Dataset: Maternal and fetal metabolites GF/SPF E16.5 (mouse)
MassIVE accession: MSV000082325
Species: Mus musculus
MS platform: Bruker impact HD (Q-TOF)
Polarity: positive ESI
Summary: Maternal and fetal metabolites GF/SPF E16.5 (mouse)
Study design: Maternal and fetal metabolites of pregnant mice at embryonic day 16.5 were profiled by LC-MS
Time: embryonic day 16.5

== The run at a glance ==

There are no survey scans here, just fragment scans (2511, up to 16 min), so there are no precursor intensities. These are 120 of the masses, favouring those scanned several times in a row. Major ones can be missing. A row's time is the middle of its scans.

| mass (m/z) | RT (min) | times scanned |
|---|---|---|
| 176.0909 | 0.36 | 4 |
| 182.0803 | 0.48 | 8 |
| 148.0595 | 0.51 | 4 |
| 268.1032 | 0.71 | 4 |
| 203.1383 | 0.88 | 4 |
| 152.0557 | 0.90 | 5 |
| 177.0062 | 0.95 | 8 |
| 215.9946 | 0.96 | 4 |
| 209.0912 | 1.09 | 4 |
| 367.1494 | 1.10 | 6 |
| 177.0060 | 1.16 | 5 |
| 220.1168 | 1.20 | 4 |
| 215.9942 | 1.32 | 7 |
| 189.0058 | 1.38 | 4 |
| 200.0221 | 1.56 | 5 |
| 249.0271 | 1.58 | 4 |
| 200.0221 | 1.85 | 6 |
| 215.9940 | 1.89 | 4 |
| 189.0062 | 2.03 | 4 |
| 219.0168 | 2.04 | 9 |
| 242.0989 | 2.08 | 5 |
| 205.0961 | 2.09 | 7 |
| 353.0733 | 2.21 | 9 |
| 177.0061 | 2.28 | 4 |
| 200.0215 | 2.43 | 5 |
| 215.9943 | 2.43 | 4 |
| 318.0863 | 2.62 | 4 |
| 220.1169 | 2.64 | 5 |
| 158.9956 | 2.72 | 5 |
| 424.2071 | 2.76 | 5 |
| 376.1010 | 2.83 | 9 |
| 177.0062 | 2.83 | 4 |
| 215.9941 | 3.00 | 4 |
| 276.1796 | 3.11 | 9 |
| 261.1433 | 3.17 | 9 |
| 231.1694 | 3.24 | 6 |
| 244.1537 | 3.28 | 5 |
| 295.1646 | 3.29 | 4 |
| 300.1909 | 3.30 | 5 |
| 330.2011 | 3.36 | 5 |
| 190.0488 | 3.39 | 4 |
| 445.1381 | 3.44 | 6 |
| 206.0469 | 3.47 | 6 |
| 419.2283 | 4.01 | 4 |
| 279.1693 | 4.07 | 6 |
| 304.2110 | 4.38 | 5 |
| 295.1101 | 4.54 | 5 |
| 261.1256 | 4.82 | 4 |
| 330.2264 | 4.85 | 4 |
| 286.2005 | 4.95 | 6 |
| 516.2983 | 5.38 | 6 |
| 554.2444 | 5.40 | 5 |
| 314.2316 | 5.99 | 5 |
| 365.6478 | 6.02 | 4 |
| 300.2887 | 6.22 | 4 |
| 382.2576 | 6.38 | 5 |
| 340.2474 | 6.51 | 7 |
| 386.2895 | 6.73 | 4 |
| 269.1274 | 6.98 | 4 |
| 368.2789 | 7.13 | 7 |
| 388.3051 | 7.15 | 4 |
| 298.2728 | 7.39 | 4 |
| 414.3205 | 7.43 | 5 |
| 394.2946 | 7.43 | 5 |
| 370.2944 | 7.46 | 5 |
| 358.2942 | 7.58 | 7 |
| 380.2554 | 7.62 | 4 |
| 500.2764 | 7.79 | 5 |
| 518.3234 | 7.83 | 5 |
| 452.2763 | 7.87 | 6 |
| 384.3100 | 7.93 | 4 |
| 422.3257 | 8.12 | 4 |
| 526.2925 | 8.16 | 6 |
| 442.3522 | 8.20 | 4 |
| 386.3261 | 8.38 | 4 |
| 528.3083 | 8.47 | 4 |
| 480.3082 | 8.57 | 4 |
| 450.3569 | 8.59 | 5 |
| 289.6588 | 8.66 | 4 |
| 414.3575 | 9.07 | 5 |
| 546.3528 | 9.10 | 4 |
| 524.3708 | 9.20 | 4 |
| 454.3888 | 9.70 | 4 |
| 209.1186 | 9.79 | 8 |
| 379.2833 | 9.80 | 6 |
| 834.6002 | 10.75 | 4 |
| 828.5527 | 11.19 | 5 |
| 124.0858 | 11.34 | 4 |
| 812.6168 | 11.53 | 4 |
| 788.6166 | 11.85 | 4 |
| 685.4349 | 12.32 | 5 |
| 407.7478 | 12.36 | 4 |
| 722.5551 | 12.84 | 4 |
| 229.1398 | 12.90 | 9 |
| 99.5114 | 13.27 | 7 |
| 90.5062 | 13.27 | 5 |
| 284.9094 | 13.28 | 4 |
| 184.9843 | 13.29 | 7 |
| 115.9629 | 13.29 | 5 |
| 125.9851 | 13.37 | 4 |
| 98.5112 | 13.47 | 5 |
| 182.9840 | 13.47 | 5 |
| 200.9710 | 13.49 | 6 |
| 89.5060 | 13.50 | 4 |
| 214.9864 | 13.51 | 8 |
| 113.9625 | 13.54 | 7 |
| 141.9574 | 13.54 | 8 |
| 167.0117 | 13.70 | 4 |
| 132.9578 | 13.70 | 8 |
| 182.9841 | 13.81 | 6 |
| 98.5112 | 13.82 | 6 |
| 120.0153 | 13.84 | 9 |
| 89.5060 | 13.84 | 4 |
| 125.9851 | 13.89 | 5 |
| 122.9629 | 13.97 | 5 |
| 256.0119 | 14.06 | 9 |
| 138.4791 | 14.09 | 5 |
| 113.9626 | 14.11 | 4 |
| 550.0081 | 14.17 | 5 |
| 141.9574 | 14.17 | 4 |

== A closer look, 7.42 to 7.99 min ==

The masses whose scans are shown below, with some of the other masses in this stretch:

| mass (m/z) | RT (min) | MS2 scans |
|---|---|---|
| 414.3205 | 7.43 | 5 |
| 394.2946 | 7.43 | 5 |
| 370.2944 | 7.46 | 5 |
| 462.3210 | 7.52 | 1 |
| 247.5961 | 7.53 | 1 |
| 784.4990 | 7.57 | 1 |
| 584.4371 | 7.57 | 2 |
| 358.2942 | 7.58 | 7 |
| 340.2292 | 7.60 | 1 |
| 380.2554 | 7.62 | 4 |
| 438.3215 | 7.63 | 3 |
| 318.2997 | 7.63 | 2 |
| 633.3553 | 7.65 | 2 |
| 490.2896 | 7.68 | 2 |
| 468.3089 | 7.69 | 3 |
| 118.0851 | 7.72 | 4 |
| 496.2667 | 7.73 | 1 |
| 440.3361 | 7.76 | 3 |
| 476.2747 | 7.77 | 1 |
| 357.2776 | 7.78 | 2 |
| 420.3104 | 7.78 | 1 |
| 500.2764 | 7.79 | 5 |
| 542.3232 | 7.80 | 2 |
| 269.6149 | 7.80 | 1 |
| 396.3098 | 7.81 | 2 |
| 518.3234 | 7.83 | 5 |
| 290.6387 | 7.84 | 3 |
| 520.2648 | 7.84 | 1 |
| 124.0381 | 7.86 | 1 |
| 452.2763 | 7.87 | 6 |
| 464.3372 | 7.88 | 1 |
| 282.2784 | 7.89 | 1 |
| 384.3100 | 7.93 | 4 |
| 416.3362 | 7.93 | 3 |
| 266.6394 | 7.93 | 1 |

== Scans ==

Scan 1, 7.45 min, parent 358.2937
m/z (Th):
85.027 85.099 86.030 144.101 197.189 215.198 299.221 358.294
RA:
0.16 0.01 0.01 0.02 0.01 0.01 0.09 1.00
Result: Fragments are those of a acylcarnitine. Mass fits CAR 13:0, C20H39NO4, as [M+H]+.
Annotated peaks:
  85.027 = C4H5O2+
  85.099 = C6H13+
  144.101 = C7H14NO2+
  197.189 = C13H25O+
  215.198 = C13H27O2+
  299.221 = C17H31O4+ (C3H9N lost)
  358.294 = precursor

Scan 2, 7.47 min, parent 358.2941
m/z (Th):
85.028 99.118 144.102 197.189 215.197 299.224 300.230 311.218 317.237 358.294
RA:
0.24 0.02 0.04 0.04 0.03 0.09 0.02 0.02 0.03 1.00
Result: Best ion formula, uncertain: C20H40NO4+. Confidence 0.59. Likely class: Fatty Acyls.
Annotated peaks:
  85.028 = C4H5O2+
  99.118 = C7H15+
  144.102 = C7H14NO2+
  197.189 = C13H25O+
  358.294 = precursor

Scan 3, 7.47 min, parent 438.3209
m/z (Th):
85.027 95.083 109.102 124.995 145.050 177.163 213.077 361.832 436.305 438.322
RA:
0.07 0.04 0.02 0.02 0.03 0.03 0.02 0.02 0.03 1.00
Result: Unassigned.

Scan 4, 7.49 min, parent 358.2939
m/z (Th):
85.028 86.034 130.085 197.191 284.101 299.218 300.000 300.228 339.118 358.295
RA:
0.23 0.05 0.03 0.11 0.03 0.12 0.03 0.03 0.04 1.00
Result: Lipid: CAR 13:0 (C20H39NO4, [M+H]+). The spectrum gives chain length, not branching or attachment site.
Annotated peaks:
  85.028 = C4H5O2+
  130.085 = C6H12NO2+
  299.218 = C17H31O4+ (C3H9N lost)
  358.295 = precursor

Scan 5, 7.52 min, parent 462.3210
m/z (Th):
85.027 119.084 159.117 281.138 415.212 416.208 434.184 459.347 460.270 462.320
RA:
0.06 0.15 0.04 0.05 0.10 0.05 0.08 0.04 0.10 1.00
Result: Small ions: 159.117 C12H15+.

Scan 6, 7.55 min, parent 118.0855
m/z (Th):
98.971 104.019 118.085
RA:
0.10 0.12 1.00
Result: Best ion formula, uncertain: C5H12NO2+. A better scan would help confirm this.

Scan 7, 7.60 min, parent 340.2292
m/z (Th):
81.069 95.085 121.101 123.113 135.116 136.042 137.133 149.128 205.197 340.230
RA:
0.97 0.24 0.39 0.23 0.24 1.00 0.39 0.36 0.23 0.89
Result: Composition C19H34NO2S+; not identified further. Confidence 0.90. Likely class: Prenol lipids.
Structure candidates for C19H33NO2S [M+H]+, most likely first:
  S-[(2E,6E)-farnesyl]-cysteine methyl ester, COC(=O)C(N)CSCC=C(C)CCC=C(C)CCC=C(C)C (38%)
  CC(C)=CCCC(C)=CCCC(C)=CCSCCC(N)C(=O)O (12%)
  COC(=O)C(CS)NCC=C(C)CCC=C(C)CCC=C(C)C (4%)
  something else (46%)
Annotated peaks:
  81.069 = C6H9+
  95.085 = C7H11+
  121.101 = C9H13+
  135.116 = C10H15+
  136.042 = C4H10NO2S+
  137.133 = C10H17+
  340.230 = precursor

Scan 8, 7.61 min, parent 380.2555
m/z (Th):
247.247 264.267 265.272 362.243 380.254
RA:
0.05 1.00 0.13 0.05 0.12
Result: Composition C18H39NO5P+; not identified further.

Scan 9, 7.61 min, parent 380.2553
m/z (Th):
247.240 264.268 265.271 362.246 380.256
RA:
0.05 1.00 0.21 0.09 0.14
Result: Composition C18H39NO5P+; not identified further.

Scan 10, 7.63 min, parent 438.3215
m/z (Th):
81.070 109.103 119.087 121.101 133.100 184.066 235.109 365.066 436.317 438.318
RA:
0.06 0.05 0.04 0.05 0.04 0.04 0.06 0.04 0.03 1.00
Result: Best ion formula, uncertain: C25H44NO5+.

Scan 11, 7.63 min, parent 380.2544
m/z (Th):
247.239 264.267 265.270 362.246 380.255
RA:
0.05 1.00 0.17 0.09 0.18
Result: Composition C18H39NO5P+; not identified further.

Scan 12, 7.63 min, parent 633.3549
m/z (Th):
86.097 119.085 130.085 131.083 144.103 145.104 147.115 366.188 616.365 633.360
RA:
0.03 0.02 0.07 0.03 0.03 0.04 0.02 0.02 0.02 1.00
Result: Small ions: 119.085 C9H11+, 86.097 C5H12N+.

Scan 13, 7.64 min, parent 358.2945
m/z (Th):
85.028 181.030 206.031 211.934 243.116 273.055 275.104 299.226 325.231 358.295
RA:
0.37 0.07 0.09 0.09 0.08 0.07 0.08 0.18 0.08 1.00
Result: Composition C20H40NO4+; not identified further. A better scan would help confirm this.

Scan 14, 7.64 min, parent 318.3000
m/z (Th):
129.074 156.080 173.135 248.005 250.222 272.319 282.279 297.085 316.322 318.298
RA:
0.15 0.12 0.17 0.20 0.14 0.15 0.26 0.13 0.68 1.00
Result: Best ion formula, uncertain: C18H40NO3+. A better scan would help confirm this. Some main peaks are unassigned, so the spectrum may be mixed.

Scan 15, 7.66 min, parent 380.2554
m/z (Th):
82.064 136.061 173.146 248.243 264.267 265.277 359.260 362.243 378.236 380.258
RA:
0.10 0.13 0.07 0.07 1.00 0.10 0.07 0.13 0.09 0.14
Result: Composition C18H39NO5P+; not identified further.

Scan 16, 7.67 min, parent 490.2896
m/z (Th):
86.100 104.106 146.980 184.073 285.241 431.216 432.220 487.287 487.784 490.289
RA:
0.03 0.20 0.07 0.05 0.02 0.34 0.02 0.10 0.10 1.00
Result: Likely the lipid LPC 14:0 (C22H46NO7P, [M+Na]+). Confidence 0.81.
Annotated peaks:
  104.106 = C5H14NO+
  146.980 = C2H5NaO4P+
  285.241 = C17H33O3+
  431.216 = C19H37NaO7P+ (C3H9N lost)
  490.289 = precursor

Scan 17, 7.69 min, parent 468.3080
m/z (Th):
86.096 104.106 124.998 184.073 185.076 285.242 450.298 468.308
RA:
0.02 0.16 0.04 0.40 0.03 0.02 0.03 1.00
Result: Comes out with scan 16, and together they fit one molecule, C22H46NO7P, as [M+Na]+ there and [M+H]+ here. [M+H]+ of LPC 14:0, C22H46NO7P (rule-based lipid annotation). The spectrum gives chain length, not branching or attachment site.
Annotated peaks:
  86.096 = C5H12N+
  104.106 = C5H14NO+
  124.998 = C2H6O4P+
  184.073 = C5H15NO4P+
  285.242 = C17H33O3+
  450.298 = C22H45NO6P+ (H2O lost)
  468.308 = precursor

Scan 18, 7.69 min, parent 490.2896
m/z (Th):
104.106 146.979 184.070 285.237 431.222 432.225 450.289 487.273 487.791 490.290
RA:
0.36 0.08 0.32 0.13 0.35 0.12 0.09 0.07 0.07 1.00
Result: Likely the lipid LPC 14:0 (C22H46NO7P, [M+Na]+).

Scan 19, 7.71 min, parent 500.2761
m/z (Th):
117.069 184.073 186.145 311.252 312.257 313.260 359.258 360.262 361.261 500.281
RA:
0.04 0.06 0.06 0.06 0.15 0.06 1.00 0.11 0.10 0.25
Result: Best ion formula, uncertain: C25H43NO7P+. Confidence 0.85.
Annotated peaks:
  117.069 = C9H9+
  359.258 = C23H35O3+

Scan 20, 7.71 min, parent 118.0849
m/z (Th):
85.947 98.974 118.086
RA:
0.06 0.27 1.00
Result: Best ion formula, uncertain: C5H12NO2+. A better scan would help confirm this.

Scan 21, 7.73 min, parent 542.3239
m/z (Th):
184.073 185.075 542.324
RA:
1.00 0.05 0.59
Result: Composition C28H49NO7P+; not identified further. Confidence 1.00. Likely class: Glycerophospholipids.
Annotated peaks:
  184.073 = C5H15NO4P+
  542.324 = precursor

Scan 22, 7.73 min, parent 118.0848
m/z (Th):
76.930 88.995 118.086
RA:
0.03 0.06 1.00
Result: Best ion formula, uncertain: C5H12NO2+. A better scan would help confirm this.

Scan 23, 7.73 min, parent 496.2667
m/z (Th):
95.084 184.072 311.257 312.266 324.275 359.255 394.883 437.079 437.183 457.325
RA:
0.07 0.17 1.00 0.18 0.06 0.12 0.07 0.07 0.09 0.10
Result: Likely the lipid LPS 16:1 (C22H42NO9P, [M+H]+). Confidence 0.75.
Annotated peaks:
  95.084 = C7H11+
  184.072 = C5H15NO4P+
  311.257 = C19H35O3+

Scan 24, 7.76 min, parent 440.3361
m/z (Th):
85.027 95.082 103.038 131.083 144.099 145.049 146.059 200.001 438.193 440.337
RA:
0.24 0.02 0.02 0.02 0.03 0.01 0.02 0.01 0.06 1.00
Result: Best ion formula, uncertain: C25H46NO5+. Confidence 0.62. Likely class: Fatty Acyls.
Annotated peaks:
  85.027 = C4H5O2+
  103.038 = C4H7O3+
  145.049 = C6H9O4+
  146.059 = C9H8NO+
  440.337 = precursor

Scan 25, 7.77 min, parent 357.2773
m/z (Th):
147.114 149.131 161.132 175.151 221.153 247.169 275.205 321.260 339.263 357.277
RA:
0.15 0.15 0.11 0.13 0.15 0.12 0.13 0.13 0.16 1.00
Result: Composition C24H37O2+; not identified further. Confidence 0.98.
Annotated peaks:
  147.114 = C11H15+
  149.131 = C11H17+
  161.132 = C12H17+
  221.153 = C14H21O2+
  247.169 = C16H23O2+
  339.263 = C24H35O+ (H2O lost)
  357.277 = precursor

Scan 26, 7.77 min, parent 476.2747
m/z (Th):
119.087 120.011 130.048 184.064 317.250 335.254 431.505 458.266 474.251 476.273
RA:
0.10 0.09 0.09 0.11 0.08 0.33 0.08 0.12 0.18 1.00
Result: Level 3: LPE 18:3 | C23H42NO7P | [M+H]+.
Annotated peaks:
  130.048 = C5H8NO3+
  335.254 = C21H35O3+
  458.266 = C23H41NO6P+ (H2O lost)
  476.273 = precursor

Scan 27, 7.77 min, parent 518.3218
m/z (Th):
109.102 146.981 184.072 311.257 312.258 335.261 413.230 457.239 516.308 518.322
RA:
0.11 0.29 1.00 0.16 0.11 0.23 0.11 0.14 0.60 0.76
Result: Best ion formula, uncertain: C26H49NO7P+. Confidence 0.57. Likely class: Glycerophospholipids.
Annotated peaks:
  109.102 = C8H13+
  184.072 = C5H15NO4P+
  311.257 = C19H35O3+
  518.322 = precursor

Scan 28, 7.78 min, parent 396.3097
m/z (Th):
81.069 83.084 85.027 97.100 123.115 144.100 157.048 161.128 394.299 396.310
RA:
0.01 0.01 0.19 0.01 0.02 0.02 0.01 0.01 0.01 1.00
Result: Composition C23H42NO4+; not identified further. Confidence 1.00. Likely class: Fatty Acyls.
Annotated peaks:
  81.069 = C6H9+
  83.084 = C6H11+
  85.027 = C4H5O2+
  97.100 = C7H13+
  123.115 = C9H15+
  144.100 = C7H14NO2+
  157.048 = C7H9O4+
  396.310 = precursor

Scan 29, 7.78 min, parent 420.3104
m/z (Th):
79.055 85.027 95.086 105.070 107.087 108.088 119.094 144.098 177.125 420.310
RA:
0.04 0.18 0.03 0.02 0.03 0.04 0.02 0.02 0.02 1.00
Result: Best ion formula, uncertain: C25H42NO4+. Confidence 0.61.
Annotated peaks:
  79.055 = C6H7+
  85.027 = C4H5O2+
  95.086 = C7H11+
  105.070 = C8H9+
  177.125 = C12H17O+
  420.310 = precursor

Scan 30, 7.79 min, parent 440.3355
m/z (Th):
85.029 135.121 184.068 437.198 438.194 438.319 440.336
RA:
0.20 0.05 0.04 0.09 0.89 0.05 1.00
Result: Composition C25H46NO5+; not identified further. A better scan would help confirm this.

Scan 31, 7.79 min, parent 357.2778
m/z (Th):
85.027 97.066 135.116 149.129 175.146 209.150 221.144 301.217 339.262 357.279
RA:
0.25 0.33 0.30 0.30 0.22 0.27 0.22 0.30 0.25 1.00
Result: Best ion formula, uncertain: C24H37O2+. Some main peaks are unassigned, so the spectrum may be mixed.

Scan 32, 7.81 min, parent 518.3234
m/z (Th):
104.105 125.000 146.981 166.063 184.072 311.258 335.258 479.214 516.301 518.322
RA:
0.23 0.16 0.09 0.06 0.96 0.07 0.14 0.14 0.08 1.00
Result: Tentatively the lipid LPC 18:3 (C26H48NO7P, [M+H]+). Confidence 0.58.
Annotated peaks:
  104.105 = C5H14NO+
  125.000 = C2H6O4P+
  184.072 = C5H15NO4P+
  311.258 = C19H35O3+
  335.258 = C21H35O3+
  518.322 = precursor

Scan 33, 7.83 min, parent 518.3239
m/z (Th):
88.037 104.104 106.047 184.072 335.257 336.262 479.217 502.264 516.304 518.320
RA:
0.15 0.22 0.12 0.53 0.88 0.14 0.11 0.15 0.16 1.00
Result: Tentatively the lipid LPC 18:3 (C26H48NO7P, [M+H]+). Confidence 0.58.
Annotated peaks:
  88.037 = C3H6NO2+
  184.072 = C5H15NO4P+
  335.257 = C21H35O3+
  518.320 = precursor

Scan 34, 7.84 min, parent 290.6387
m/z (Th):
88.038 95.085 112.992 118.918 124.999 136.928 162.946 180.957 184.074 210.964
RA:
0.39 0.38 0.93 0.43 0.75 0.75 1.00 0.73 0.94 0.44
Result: Small ions: 88.038 C3H6NO2+.

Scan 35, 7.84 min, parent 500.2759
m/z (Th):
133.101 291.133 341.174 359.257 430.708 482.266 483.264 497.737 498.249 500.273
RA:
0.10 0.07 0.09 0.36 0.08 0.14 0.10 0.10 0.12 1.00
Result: Lipid: LPE 20:5 (C25H42NO7P, [M+H]+).
Annotated peaks:
  133.101 = C10H13+
  291.133 = C13H24O5P+
  359.257 = C23H35O3+
  482.266 = C25H41NO6P+ (H2O lost)
  500.273 = precursor

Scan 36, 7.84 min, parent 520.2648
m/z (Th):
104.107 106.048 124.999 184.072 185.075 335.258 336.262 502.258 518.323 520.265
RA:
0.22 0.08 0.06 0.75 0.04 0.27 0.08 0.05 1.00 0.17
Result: Composition C24H43NO9P+; not identified further. Confidence 0.95.
Annotated peaks:
  104.107 = C5H14NO+
  106.048 = C3H8NO3+
  124.999 = C2H6O4P+
  184.072 = C5H15NO4P+
  335.258 = C21H35O3+
  502.258 = C24H41NO8P+ (H2O lost)
  520.265 = precursor

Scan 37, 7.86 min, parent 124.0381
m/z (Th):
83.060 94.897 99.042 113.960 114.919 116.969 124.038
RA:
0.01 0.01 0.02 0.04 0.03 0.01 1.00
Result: Best ion formula, uncertain: C6H6NO2+. A better scan would help confirm this.

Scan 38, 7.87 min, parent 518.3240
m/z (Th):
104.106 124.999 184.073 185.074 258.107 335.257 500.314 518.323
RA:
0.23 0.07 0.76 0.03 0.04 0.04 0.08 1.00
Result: Ion C26H49NO7P+, likely [M+H]+ of C26H48NO7P; structure open. Confidence 0.87. Likely class: Glycerophospholipids.
Annotated peaks:
  104.106 = C5H14NO+
  124.999 = C2H6O4P+
  184.073 = C5H15NO4P+
  258.107 = C8H21NO6P+
  335.257 = C21H35O3+
  500.314 = C26H47NO6P+ (H2O lost)
  518.323 = precursor

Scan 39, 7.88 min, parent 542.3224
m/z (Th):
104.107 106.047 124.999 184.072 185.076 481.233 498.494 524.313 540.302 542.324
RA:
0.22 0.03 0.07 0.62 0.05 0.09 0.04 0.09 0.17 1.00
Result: LPC 20:5, C28H48NO7P, [M+H]+; lysophosphatidylcholine by its class-specific fragments.
Annotated peaks:
  104.107 = C5H14NO+
  124.999 = C2H6O4P+
  184.072 = C5H15NO4P+
  524.313 = C28H47NO6P+ (H2O lost)
  542.324 = precursor

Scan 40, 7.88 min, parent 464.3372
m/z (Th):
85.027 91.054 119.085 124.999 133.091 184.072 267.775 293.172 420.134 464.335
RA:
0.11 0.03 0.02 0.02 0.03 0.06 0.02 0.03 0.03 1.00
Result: Small ions: 119.085 C9H11+, 91.054 C7H7+. Often a marker: 91.054 (benzyl or tropylium); isomers are possible.

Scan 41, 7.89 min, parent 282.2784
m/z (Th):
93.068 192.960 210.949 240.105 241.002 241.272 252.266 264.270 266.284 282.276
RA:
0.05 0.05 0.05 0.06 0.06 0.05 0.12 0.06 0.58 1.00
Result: Best ion formula, uncertain: C18H36NO+.

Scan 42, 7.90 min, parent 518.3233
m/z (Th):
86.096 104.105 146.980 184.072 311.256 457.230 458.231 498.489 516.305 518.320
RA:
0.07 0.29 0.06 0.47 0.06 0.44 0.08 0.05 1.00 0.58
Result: Ion C26H49NO7P+, likely [M+H]+ of C26H48NO7P; structure open.

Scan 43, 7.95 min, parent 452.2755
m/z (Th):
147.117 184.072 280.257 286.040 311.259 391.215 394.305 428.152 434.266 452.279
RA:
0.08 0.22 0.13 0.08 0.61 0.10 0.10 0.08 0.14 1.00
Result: Small ions: 147.117 C11H15+.

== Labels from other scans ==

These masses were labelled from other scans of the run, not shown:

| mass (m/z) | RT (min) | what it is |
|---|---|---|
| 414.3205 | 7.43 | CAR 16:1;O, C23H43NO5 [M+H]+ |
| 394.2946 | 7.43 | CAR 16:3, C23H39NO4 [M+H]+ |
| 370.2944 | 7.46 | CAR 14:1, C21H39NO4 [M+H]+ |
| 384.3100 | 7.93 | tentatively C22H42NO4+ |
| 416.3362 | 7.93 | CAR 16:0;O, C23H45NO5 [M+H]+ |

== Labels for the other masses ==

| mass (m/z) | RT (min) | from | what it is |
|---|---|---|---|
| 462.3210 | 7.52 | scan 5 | not assigned |
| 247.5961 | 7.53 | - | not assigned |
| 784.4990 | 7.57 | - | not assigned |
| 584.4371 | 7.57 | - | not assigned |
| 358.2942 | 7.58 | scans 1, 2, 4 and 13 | CAR 13:0, C20H39NO4 [M+H]+ |
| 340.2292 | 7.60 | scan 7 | C19H34NO2S+ |
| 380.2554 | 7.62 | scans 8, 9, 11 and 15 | probably C18H39NO5P+ |
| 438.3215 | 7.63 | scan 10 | tentatively C25H44NO5+ |
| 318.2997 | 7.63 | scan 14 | tentatively C18H40NO3+ (the spectrum may be mixed) |
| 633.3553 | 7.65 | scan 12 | not assigned |
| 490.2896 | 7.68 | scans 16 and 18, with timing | probably [M+Na]+ of the molecule that gives 468.3089 (LPC 14:0) |
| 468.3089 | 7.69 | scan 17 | LPC 14:0, C22H46NO7P [M+H]+ |
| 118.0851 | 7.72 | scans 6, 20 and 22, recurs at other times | tentatively C5H12NO2+ (perhaps background, or a peak's tail) |
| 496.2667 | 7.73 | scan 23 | likely LPS 16:1, C22H42NO9P [M+H]+ |
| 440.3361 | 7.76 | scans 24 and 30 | tentatively C25H46NO5+ |
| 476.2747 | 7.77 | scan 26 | LPE 18:3, C23H42NO7P [M+H]+ |
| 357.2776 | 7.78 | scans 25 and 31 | C24H37O2+ |
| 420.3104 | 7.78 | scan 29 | tentatively C25H42NO4+ |
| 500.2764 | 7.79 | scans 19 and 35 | LPE 20:5, C25H42NO7P [M+H]+ |
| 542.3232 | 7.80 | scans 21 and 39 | LPC 20:5, C28H48NO7P [M+H]+ |
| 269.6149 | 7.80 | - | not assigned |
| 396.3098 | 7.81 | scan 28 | C23H42NO4+ |
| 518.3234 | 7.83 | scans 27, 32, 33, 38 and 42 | tentatively LPC 18:3, C26H48NO7P [M+H]+ |
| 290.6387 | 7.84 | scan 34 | not assigned |
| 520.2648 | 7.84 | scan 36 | C24H43NO9P+ |
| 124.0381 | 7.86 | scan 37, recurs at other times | tentatively C6H6NO2+ (perhaps background, or a peak's tail) |
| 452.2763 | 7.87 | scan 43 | not assigned |
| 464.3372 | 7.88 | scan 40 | not assigned |
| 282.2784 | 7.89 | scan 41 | tentatively C18H36NO+ |
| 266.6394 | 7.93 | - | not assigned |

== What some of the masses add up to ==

- At 7.69 min, 2 masses probably come from one molecule, LPC 14:0 (C22H46NO7P): 468.3089 [M+H]+ and 490.2896 [M+Na]+.